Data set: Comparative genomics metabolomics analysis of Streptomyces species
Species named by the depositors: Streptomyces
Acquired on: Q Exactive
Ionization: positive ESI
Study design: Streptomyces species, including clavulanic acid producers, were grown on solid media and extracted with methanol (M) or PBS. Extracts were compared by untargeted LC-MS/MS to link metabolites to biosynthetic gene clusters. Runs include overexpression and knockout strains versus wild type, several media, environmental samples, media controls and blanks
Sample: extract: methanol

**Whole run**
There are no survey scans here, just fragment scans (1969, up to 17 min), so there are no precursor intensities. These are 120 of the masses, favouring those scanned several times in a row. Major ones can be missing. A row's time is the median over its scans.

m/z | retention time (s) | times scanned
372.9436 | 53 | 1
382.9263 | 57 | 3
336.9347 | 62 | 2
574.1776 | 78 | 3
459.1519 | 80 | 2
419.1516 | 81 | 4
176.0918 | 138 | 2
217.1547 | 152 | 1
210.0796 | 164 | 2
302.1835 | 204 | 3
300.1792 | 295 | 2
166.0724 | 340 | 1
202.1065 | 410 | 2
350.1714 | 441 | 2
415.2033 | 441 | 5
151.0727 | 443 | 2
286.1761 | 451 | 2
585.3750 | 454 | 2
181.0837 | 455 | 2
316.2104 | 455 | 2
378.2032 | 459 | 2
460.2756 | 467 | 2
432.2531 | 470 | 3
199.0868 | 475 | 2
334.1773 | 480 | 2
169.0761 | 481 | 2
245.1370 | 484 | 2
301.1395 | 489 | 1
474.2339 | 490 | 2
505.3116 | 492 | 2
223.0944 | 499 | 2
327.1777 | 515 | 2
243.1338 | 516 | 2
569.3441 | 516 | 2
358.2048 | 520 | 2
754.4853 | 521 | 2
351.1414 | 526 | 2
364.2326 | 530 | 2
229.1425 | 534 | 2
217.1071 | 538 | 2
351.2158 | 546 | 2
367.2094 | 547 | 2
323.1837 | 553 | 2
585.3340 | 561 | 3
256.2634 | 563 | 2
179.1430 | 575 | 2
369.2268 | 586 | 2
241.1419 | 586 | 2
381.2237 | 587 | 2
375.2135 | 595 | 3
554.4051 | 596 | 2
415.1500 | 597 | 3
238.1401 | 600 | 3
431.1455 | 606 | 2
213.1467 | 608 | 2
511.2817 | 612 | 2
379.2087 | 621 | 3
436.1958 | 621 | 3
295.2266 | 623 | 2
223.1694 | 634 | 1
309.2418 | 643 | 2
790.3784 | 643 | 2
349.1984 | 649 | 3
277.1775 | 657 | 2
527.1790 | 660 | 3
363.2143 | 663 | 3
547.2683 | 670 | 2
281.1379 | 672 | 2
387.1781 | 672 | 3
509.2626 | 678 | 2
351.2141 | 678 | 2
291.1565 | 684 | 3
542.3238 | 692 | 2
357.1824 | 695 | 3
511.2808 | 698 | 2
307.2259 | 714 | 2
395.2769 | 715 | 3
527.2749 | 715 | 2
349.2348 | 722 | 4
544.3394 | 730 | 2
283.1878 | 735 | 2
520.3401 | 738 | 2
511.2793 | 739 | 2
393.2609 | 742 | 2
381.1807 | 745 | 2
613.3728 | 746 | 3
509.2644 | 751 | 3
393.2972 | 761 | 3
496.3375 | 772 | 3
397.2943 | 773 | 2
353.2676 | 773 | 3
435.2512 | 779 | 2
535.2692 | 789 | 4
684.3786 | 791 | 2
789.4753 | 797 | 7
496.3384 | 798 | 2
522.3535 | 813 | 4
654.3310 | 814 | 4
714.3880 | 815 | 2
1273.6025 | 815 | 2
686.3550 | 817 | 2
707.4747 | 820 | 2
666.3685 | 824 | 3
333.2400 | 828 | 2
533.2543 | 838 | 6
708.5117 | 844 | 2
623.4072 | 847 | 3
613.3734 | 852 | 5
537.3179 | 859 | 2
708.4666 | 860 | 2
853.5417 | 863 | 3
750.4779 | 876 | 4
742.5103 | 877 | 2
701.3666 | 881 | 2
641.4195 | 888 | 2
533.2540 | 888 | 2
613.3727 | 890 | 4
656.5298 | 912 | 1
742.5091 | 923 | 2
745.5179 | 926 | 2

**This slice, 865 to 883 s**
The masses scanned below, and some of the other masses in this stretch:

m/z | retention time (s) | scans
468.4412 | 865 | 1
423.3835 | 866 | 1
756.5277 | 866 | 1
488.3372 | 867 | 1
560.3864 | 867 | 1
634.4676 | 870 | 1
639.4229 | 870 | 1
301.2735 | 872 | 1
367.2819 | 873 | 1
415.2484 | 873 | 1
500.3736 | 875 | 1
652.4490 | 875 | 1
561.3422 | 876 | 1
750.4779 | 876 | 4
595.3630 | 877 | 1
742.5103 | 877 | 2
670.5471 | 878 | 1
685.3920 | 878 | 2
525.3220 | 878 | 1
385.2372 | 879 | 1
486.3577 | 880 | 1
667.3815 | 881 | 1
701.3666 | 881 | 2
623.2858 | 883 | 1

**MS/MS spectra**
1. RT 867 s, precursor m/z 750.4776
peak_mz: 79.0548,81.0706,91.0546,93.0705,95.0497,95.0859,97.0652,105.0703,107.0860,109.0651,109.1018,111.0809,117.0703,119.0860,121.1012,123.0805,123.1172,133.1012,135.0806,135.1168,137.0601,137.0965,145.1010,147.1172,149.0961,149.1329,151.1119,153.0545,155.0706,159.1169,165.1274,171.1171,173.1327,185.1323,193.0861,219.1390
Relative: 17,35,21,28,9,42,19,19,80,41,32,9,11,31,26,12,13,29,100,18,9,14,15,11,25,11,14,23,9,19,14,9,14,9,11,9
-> Ion formula probably C41H68NO11+.
Peak formulas, by exact mass:
  219.1390 C14H19O2+
  193.0861 C11H13O3+
  185.1323 C14H17+
  173.1327 C13H17+
  171.1171 C13H15+
  165.1274 C11H17O+
  159.1169 C12H15+
  155.0706 C8H11O3+
  153.0545 C8H9O3+
  151.1119 C10H15O+
  149.1329 C11H17+
  149.0961 C10H13O+
  147.1172 C11H15+
  145.1010 C11H13+
  137.0965 C9H13O+
  137.0601 C8H9O2+
  135.1168 C10H15+
  135.0806 C9H11O+
  133.1012 C10H13+
  123.1172 C9H15+
  123.0805 C8H11O+
  121.1012 C9H13+
  119.0860 C9H11+
  117.0703 C9H9+
  111.0809 C7H11O+
  109.1018 C8H13+
  109.0651 C7H9O+
  107.0860 C8H11+
  105.0703 C8H9+
  97.0652 C6H9O+
  95.0859 C7H11+
  95.0497 C6H7O+
  93.0705 C7H9+
  91.0546 C7H7+
  81.0706 C6H9+
  79.0548 C6H7+
Structure candidates for C41H67NO11 [M+H]+, most likely first:
  Venturicidin A, CCC(=O)C(C)C(O)C(C)CC(C)C1OC(=O)CC2(O)CC=C(C)C(O2)C(C)=CCCCC(OC2CC(OC(N)=O)C(O)C(C)O2)C=CC(C)CC1C 0.22
  something else 0.78

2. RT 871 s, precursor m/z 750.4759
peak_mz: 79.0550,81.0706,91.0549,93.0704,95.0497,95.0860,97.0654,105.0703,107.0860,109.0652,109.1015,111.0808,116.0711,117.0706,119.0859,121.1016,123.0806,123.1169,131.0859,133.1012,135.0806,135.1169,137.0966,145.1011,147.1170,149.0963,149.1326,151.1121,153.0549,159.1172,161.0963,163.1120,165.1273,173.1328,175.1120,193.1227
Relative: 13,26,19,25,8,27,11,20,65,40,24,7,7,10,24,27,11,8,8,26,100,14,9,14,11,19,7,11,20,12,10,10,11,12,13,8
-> Ion formula probably C41H68NO11+.
Peak formulas, by exact mass:
  193.1227 C12H17O2+
  175.1120 C12H15O+
  173.1328 C13H17+
  165.1273 C11H17O+
  163.1120 C11H15O+
  161.0963 C11H13O+
  159.1172 C12H15+
  153.0549 C8H9O3+
  151.1121 C10H15O+
  149.1326 C11H17+
  149.0963 C10H13O+
  147.1170 C11H15+
  145.1011 C11H13+
  137.0966 C9H13O+
  135.1169 C10H15+
  135.0806 C9H11O+
  133.1012 C10H13+
  131.0859 C10H11+
  123.1169 C9H15+
  123.0806 C8H11O+
  121.1016 C9H13+
  119.0859 C9H11+
  117.0706 C9H9+
  111.0808 C7H11O+
  109.1015 C8H13+
  109.0652 C7H9O+
  107.0860 C8H11+
  105.0703 C8H9+
  97.0654 C6H9O+
  95.0860 C7H11+
  95.0497 C6H7O+
  93.0704 C7H9+
  91.0549 C7H7+
  81.0706 C6H9+
  79.0550 C6H7+
Structure candidates for C41H67NO11 [M+H]+, most likely first:
  Venturicidin A, CCC(=O)C(C)C(O)C(C)CC(C)C1OC(=O)CC2(O)CC=C(C)C(O2)C(C)=CCCCC(OC2CC(OC(N)=O)C(O)C(C)O2)C=CC(C)CC1C 0.22
  something else 0.78

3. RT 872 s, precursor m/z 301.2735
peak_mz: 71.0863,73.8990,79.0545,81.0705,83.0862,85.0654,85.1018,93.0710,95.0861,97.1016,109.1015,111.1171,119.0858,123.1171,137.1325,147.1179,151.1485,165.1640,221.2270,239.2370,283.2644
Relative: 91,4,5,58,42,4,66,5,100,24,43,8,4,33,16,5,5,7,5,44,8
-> C18H37O3+; most likely C18H36O3 as [M+H]+. No structure assigned.
Peak formulas, by exact mass:
  283.2644 C18H35O2+ loss of H2O
  239.2370 C16H31O+ loss of C2H6O2
  221.2270 C16H29+
  165.1640 C12H21+
  151.1485 C11H19+
  147.1179 C11H15+
  137.1325 C10H17+
  123.1171 C9H15+
  119.0858 C9H11+
  111.1171 C8H15+
  109.1015 C8H13+
  97.1016 C7H13+
  95.0861 C7H11+
  93.0710 C7H9+
  85.1018 C6H13+
  85.0654 C5H9O+
  83.0862 C6H11+
  81.0705 C6H9+
  79.0545 C6H7+
  71.0863 C5H11+
Structure candidates for C18H36O3 [M+H]+, most likely first:
  2-Hydroxyethyl palmitate, CCCCCCCCCCCCCCCC(=O)OCCO 0.50
  2-hydroxypropyl pentadecanoate, CCCCCCCCCCCCCCC(=O)OCC(C)O 0.04
  something else 0.46

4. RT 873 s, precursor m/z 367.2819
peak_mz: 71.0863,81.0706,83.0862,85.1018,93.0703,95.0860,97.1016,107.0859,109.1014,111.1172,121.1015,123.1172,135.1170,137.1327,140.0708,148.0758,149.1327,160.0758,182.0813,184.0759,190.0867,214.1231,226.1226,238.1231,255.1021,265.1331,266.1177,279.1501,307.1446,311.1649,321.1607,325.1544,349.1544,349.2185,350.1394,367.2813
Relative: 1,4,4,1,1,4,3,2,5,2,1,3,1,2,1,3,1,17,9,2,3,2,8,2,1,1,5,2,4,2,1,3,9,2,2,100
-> Small ions: 149.1327 C11H17+, 140.0708 C7H10NO2+, 137.1327 C10H17+, 135.1170 C10H15+, 123.1172 C9H15+, 121.1015 C9H13+, 111.1172 C8H15+, 109.1014 C8H13+, 107.0859 C8H11+, 97.1016 C7H13+, 95.0860 C7H11+, 93.0703 C7H9+, 85.1018 C6H13+, 83.0862 C6H11+, 81.0706 C6H9+.

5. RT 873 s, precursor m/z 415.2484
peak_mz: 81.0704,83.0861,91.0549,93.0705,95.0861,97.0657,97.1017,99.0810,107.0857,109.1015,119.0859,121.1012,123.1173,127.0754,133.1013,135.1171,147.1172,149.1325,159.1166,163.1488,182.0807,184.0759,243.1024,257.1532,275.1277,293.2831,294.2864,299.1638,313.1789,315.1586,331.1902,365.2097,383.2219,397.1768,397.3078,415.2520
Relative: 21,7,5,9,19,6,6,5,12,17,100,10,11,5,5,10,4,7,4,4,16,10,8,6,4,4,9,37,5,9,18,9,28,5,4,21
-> Ion formula probably C25H35O5+. A better scan would help confirm this.
Peak formulas, by exact mass:
  415.2520 C25H35O5+ (precursor)
  383.2219 C24H31O4+ loss of CH4O
  331.1902 C20H27O4+ loss of C5H8O
  299.1638 C19H23O3+
  275.1277 C16H19O4+
  257.1532 C17H21O2+
  243.1024 C15H15O3+
  159.1166 C12H15+
  149.1325 C11H17+
  147.1172 C11H15+
  135.1171 C10H15+
  133.1013 C10H13+
  127.0754 C7H11O2+
  123.1173 C9H15+
  121.1012 C9H13+
  119.0859 C9H11+
  109.1015 C8H13+
  107.0857 C8H11+
  99.0810 C6H11O+
  97.1017 C7H13+
  97.0657 C6H9O+
  95.0861 C7H11+
  93.0705 C7H9+
  91.0549 C7H7+
  83.0861 C6H11+
  81.0704 C6H9+

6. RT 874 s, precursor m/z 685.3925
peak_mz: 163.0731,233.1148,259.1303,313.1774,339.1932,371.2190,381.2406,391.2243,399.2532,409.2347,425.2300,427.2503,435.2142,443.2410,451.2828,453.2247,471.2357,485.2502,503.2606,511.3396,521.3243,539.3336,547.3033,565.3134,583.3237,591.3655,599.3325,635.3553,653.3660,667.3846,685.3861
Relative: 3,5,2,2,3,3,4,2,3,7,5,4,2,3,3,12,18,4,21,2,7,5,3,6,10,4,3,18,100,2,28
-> Not annotated.

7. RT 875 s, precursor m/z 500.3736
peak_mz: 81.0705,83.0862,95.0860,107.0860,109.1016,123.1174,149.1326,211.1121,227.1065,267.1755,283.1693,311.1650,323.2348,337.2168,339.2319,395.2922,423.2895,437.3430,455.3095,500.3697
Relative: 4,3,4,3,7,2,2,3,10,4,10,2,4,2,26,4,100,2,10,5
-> C31H50NO4+; most likely C31H46O4 as [M+NH4]+. No structure assigned.
Peak formulas, by exact mass:
  500.3697 C31H50NO4+ (precursor)
  423.2895 C28H39O3+
  339.2319 C23H31O2+
  283.1693 C19H23O2+
  227.1065 C15H15O2+
  109.1016 C8H13+

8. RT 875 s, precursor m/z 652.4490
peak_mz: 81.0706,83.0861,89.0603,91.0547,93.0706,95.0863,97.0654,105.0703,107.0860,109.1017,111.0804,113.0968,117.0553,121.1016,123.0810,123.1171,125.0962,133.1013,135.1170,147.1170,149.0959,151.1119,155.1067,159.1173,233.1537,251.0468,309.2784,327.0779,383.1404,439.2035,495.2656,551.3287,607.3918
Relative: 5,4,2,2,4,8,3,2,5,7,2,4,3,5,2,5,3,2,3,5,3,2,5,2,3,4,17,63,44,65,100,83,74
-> Tentative formulas, best first: C40H63NO4P+, score 0.11. Losses from the precursor: C2H7N to 607.3918. Small ions: 155.1067 C9H15O2+, 123.1171 C9H15+, 109.1017 C8H13+.

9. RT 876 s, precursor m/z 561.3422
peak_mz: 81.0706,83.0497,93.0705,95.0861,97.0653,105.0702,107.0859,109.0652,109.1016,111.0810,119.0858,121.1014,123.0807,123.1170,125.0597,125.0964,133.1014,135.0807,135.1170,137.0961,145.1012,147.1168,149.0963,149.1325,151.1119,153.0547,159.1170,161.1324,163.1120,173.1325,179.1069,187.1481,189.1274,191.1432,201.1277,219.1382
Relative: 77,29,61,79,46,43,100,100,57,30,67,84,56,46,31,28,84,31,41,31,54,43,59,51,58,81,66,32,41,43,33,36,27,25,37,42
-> Ion formula C32H49O8+; adduct and structure open.
Peak formulas, by exact mass:
  219.1382 C14H19O2+
  201.1277 C14H17O+
  191.1432 C13H19O+
  189.1274 C13H17O+
  187.1481 C14H19+
  179.1069 C11H15O2+
  173.1325 C13H17+
  163.1120 C11H15O+
  161.1324 C12H17+
  159.1170 C12H15+
  153.0547 C8H9O3+
  151.1119 C10H15O+
  149.1325 C11H17+
  149.0963 C10H13O+
  147.1168 C11H15+
  145.1012 C11H13+
  137.0961 C9H13O+
  135.1170 C10H15+
  135.0807 C9H11O+
  133.1014 C10H13+
  125.0964 C8H13O+
  125.0597 C7H9O2+
  123.1170 C9H15+
  123.0807 C8H11O+
  121.1014 C9H13+
  119.0858 C9H11+
  111.0810 C7H11O+
  109.1016 C8H13+
  109.0652 C7H9O+
  107.0859 C8H11+
  105.0702 C8H9+
  97.0653 C6H9O+
  95.0861 C7H11+
  93.0705 C7H9+
  83.0497 C5H7O+
  81.0706 C6H9+

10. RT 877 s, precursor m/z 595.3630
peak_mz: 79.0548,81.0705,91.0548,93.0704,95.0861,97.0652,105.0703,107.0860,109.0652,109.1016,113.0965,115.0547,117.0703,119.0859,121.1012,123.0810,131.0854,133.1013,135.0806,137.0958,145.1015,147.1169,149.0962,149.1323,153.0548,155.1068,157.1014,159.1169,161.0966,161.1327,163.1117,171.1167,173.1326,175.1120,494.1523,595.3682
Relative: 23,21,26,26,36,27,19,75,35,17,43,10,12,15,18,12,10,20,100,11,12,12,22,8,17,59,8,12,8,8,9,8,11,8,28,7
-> Ion formula probably C36H51O7+. This ion alone may not settle the call.
Peak formulas, by exact mass:
  595.3682 C36H51O7+ (precursor)
  175.1120 C12H15O+
  173.1326 C13H17+
  171.1167 C13H15+
  163.1117 C11H15O+
  161.1327 C12H17+
  161.0966 C11H13O+
  159.1169 C12H15+
  157.1014 C12H13+
  155.1068 C9H15O2+
  153.0548 C8H9O3+
  149.1323 C11H17+
  149.0962 C10H13O+
  147.1169 C11H15+
  145.1015 C11H13+
  137.0958 C9H13O+
  135.0806 C9H11O+
  133.1013 C10H13+
  131.0854 C10H11+
  123.0810 C8H11O+
  121.1012 C9H13+
  119.0859 C9H11+
  117.0703 C9H9+
  115.0547 C9H7+
  113.0965 C7H13O+
  109.1016 C8H13+
  109.0652 C7H9O+
  107.0860 C8H11+
  105.0703 C8H9+
  97.0652 C6H9O+
  95.0861 C7H11+
  93.0704 C7H9+
  91.0548 C7H7+
  81.0705 C6H9+
  79.0548 C6H7+

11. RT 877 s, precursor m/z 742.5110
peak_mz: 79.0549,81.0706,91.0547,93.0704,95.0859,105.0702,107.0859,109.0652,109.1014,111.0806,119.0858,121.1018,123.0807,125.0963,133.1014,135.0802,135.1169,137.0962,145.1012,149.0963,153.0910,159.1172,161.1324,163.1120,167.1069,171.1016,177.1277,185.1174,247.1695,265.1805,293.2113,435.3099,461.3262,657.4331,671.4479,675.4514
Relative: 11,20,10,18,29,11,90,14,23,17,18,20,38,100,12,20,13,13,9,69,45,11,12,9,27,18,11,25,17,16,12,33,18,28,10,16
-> [M+NH4]+ of C40H68O11; best candidate, uncertain: Nigericin, COC1CC(CC2CCC(C)C(C(C)C(=O)O)O2)OC2(OC(C)(C3CCC(C)(C4OC(C5OC(O)(CO)C(C)CC5C)CC4C)O3)CC2C)C1C.
Peak formulas, by exact mass:
  461.3262 C28H45O5+
  293.2113 C18H29O3+
  265.1805 C16H25O3+
  247.1695 C16H23O2+
  185.1174 C10H17O3+
  177.1277 C12H17O+
  171.1016 C9H15O3+
  167.1069 C10H15O2+
  163.1120 C11H15O+
  161.1324 C12H17+
  159.1172 C12H15+
  153.0910 C9H13O2+
  149.0963 C10H13O+
  145.1012 C11H13+
  137.0962 C9H13O+
  135.1169 C10H15+
  135.0802 C9H11O+
  133.1014 C10H13+
  125.0963 C8H13O+
  123.0807 C8H11O+
  121.1018 C9H13+
  119.0858 C9H11+
  111.0806 C7H11O+
  109.1014 C8H13+
  109.0652 C7H9O+
  107.0859 C8H11+
  105.0702 C8H9+
  95.0859 C7H11+
  93.0704 C7H9+
  91.0547 C7H7+
  81.0706 C6H9+
  79.0549 C6H7+
Structure candidates for C40H68O11 [M+NH4]+, most likely first:
  Nigericin, COC1CC(CC2CCC(C)C(C(C)C(=O)O)O2)OC2(OC(C)(C3CCC(C)(C4OC(C5OC(O)(CO)C(C)CC5C)CC4C)O3)CC2C)C1C 0.52
  Abierixin, COC1CC(CC(O)CCC(C)C=C(C)C(=O)O)OC2(OC(C)(C3CCC(C)(C4OC(C5OC(O)(CO)C(C)CC5C)CC4C)O3)CC2C)C1C 0.12
  CC1CC(C)C(O)(CO)OC1C1CC(C)C(C2(C)CCC(C3(C)CC(C)C4(OC(CC5CCC(C)C(C(C)C(=O)O)O5)CC(CO)C4C)O3)O2)O1 0.04
  something else 0.32

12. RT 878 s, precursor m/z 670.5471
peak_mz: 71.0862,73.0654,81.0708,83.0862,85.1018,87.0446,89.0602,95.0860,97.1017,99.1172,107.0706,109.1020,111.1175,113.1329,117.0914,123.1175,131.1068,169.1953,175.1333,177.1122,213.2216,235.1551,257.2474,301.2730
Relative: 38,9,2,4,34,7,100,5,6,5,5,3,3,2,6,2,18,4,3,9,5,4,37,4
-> Tentatively CCCCCCCCCCCCCCOCC(C)OCC(C)OCC(C)OCCOCCOCCOCCOCCOCCO or a related isomer (C35H72O10, [M+NH4]+).
Peak formulas, by exact mass:
  257.2474 C16H33O2+
  213.2216 C14H29O+
  131.1068 C7H15O2+
  117.0914 C6H13O2+
  107.0706 C4H11O3+
  99.1172 C7H15+
  97.1017 C7H13+
  95.0860 C7H11+
  87.0446 C4H7O2+
  85.1018 C6H13+
  73.0654 C4H9O+
  71.0862 C5H11+

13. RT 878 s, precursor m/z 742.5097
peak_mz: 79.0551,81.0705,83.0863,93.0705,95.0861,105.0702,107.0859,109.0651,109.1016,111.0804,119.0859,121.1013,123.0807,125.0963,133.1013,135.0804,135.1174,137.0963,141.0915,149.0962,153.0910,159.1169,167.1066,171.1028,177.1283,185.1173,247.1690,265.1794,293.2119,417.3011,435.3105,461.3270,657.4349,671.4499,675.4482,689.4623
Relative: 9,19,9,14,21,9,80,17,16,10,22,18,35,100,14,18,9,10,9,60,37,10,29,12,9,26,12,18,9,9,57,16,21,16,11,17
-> Nigericin, COC1CC(CC2CCC(C)C(C(C)C(=O)O)O2)OC2(OC(C)(C3CCC(C)(C4OC(C5OC(O)(CO)C(C)CC5C)CC4C)O3)CC2C)C1C or a close isomer (C40H68O11, [M+NH4]+).
Peak formulas, by exact mass:
  689.4623 C40H65O9+ loss of 2 H2O + NH3
  675.4482 C39H63O9+
  461.3270 C28H45O5+
  435.3105 C26H43O5+
  417.3011 C26H41O4+
  293.2119 C18H29O3+
  247.1690 C16H23O2+
  185.1173 C10H17O3+
  177.1283 C12H17O+
  171.1028 C9H15O3+
  167.1066 C10H15O2+
  159.1169 C12H15+
  153.0910 C9H13O2+
  149.0962 C10H13O+
  141.0915 C8H13O2+
  137.0963 C9H13O+
  135.1174 C10H15+
  135.0804 C9H11O+
  133.1013 C10H13+
  125.0963 C8H13O+
  123.0807 C8H11O+
  121.1013 C9H13+
  119.0859 C9H11+
  111.0804 C7H11O+
  109.1016 C8H13+
  109.0651 C7H9O+
  107.0859 C8H11+
  105.0702 C8H9+
  95.0861 C7H11+
  93.0705 C7H9+
  83.0863 C6H11+
  81.0705 C6H9+
  79.0551 C6H7+
Structure candidates for C40H68O11 [M+NH4]+, most likely first:
  Nigericin, COC1CC(CC2CCC(C)C(C(C)C(=O)O)O2)OC2(OC(C)(C3CCC(C)(C4OC(C5OC(O)(CO)C(C)CC5C)CC4C)O3)CC2C)C1C 0.20
  Abierixin, COC1CC(CC(O)CCC(C)C=C(C)C(=O)O)OC2(OC(C)(C3CCC(C)(C4OC(C5OC(O)(CO)C(C)CC5C)CC4C)O3)CC2C)C1C 0.06
  COC(=O)C(C)C1OC(CC2CC(O)C(C)C3(O2)OC(C)(C2CCC(C)(C4OC(C5OC(O)(CO)C(C)CC5C)CC4C)O2)CC3C)CCC1C (in silico) 0.04
  something else 0.70

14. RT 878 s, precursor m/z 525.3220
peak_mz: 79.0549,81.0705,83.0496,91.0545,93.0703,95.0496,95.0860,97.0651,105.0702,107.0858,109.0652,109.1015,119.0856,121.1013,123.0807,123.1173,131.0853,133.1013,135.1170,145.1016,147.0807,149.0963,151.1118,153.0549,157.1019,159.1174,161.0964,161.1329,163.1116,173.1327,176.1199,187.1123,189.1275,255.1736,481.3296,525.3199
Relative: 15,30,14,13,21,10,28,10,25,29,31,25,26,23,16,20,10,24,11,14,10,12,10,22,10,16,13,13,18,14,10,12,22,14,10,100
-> Ion formula probably C32H45O6+.
Peak formulas, by exact mass:
  525.3199 C32H45O6+ (precursor)
  189.1275 C13H17O+
  187.1123 C13H15O+
  176.1199 C12H16O+•
  173.1327 C13H17+
  163.1116 C11H15O+
  161.1329 C12H17+
  161.0964 C11H13O+
  159.1174 C12H15+
  157.1019 C12H13+
  153.0549 C8H9O3+
  151.1118 C10H15O+
  149.0963 C10H13O+
  147.0807 C10H11O+
  145.1016 C11H13+
  135.1170 C10H15+
  133.1013 C10H13+
  131.0853 C10H11+
  123.1173 C9H15+
  123.0807 C8H11O+
  121.1013 C9H13+
  119.0856 C9H11+
  109.1015 C8H13+
  109.0652 C7H9O+
  107.0858 C8H11+
  105.0702 C8H9+
  97.0651 C6H9O+
  95.0860 C7H11+
  95.0496 C6H7O+
  93.0703 C7H9+
  91.0545 C7H7+
  83.0496 C5H7O+
  81.0705 C6H9+
  79.0549 C6H7+

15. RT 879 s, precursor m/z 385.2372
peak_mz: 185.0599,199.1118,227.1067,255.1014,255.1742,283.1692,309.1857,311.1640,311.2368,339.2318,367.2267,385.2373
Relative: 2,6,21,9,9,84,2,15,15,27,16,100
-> Ion formula C24H33O4+; adduct and structure open.
Peak formulas, by exact mass:
  385.2373 C24H33O4+ (precursor)
  367.2267 C24H31O3+ loss of H2O
  339.2318 C23H31O2+ loss of CH2O2
  311.2368 C22H31O+ loss of C2H2O3
  311.1640 C20H23O3+ loss of C4H10O
  283.1692 C19H23O2+
  255.1742 C18H23O+
  255.1014 C16H15O3+
  227.1067 C15H15O2+
  199.1118 C14H15O+

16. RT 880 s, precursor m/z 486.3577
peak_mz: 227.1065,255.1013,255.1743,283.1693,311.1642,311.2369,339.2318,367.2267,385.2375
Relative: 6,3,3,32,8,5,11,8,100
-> Ion formula probably C30H48NO4+.
Peak formulas, by exact mass:
  385.2375 C24H33O4+
  339.2318 C23H31O2+
  311.2369 C22H31O+
  283.1693 C19H23O2+
  227.1065 C15H15O2+

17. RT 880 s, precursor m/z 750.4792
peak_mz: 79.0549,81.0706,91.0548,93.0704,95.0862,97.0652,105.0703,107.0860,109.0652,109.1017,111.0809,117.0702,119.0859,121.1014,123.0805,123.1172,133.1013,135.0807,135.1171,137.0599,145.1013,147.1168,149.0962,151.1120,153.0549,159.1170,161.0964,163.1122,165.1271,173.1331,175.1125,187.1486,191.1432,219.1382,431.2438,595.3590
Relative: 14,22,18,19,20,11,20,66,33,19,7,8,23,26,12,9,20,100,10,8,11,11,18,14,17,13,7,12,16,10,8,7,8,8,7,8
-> Ion formula probably C41H68NO11+.
Peak formulas, by exact mass:
  431.2438 C25H35O6+
  219.1382 C14H19O2+
  191.1432 C13H19O+
  187.1486 C14H19+
  175.1125 C12H15O+
  173.1331 C13H17+
  165.1271 C11H17O+
  163.1122 C11H15O+
  161.0964 C11H13O+
  159.1170 C12H15+
  153.0549 C8H9O3+
  151.1120 C10H15O+
  149.0962 C10H13O+
  147.1168 C11H15+
  145.1013 C11H13+
  137.0599 C8H9O2+
  135.1171 C10H15+
  135.0807 C9H11O+
  133.1013 C10H13+
  123.1172 C9H15+
  123.0805 C8H11O+
  121.1014 C9H13+
  119.0859 C9H11+
  117.0702 C9H9+
  111.0809 C7H11O+
  109.1017 C8H13+
  109.0652 C7H9O+
  107.0860 C8H11+
  105.0703 C8H9+
  97.0652 C6H9O+
  95.0862 C7H11+
  93.0704 C7H9+
  91.0548 C7H7+
  81.0706 C6H9+
  79.0549 C6H7+
Structure candidates for C41H67NO11 [M+H]+, most likely first:
  Venturicidin A, CCC(=O)C(C)C(O)C(C)CC(C)C1OC(=O)CC2(O)CC=C(C)C(O2)C(C)=CCCCC(OC2CC(OC(N)=O)C(O)C(C)O2)C=CC(C)CC1C 0.22
  something else 0.78

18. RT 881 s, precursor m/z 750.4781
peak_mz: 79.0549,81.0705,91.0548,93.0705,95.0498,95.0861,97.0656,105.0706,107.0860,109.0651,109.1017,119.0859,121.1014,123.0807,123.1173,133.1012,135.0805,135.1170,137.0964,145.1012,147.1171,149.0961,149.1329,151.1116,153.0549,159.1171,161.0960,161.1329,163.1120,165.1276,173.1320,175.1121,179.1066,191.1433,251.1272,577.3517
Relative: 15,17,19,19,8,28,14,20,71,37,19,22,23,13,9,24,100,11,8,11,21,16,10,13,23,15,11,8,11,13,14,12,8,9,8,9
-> Ion formula probably C41H68NO11+.
Peak formulas, by exact mass:
  191.1433 C13H19O+
  179.1066 C11H15O2+
  175.1121 C12H15O+
  173.1320 C13H17+
  165.1276 C11H17O+
  163.1120 C11H15O+
  161.1329 C12H17+
  161.0960 C11H13O+
  159.1171 C12H15+
  153.0549 C8H9O3+
  151.1116 C10H15O+
  149.1329 C11H17+
  149.0961 C10H13O+
  147.1171 C11H15+
  145.1012 C11H13+
  137.0964 C9H13O+
  135.1170 C10H15+
  135.0805 C9H11O+
  133.1012 C10H13+
  123.1173 C9H15+
  123.0807 C8H11O+
  121.1014 C9H13+
  119.0859 C9H11+
  109.1017 C8H13+
  109.0651 C7H9O+
  107.0860 C8H11+
  105.0706 C8H9+
  97.0656 C6H9O+
  95.0861 C7H11+
  95.0498 C6H7O+
  93.0705 C7H9+
  91.0548 C7H7+
  81.0705 C6H9+
  79.0549 C6H7+
Structure candidates for C41H67NO11 [M+H]+, most likely first:
  Venturicidin A, CCC(=O)C(C)C(O)C(C)CC(C)C1OC(=O)CC2(O)CC=C(C)C(O2)C(C)=CCCCC(OC2CC(OC(N)=O)C(O)C(C)O2)C=CC(C)CC1C 0.22
  something else 0.78

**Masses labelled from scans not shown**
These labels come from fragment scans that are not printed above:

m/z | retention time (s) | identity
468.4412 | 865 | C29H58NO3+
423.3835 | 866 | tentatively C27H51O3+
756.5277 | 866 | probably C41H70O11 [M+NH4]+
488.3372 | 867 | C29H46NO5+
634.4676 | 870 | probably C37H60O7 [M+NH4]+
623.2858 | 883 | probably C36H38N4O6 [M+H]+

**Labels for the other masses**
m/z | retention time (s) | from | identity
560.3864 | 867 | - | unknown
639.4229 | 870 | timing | probably [M+Na]+ of the molecule that gives 634.4676 (C37H60O7)
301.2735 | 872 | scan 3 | probably C18H36O3 [M+H]+
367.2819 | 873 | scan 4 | unknown
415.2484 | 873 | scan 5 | tentatively C25H35O5+
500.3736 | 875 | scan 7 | probably C31H46O4 [M+NH4]+
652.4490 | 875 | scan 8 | unknown
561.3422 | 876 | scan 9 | C32H49O8+
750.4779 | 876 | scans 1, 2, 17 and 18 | tentatively C41H68NO11+
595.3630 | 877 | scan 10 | tentatively C36H51O7+
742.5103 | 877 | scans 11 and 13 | Nigericin or an isomer, C40H68O11 [M+NH4]+
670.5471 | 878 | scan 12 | tentatively CCCCCCCCCCCCCCOCC(C)OCC(C)OCC(C)OCCOCCOCCOCCOCCOCCO or an isomer, C35H72O10 [M+NH4]+, usually a lab contaminant
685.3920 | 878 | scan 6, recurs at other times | unknown (perhaps background, or a peak's tail)
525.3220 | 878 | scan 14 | tentatively C32H45O6+
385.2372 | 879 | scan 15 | C24H33O4+
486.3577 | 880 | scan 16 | tentatively C30H48NO4+
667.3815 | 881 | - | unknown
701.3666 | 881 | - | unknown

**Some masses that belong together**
- At 870 s, 2 masses probably come from one molecule, C37H60O7: 634.4676 [M+NH4]+ and 639.4229 [M+Na]+.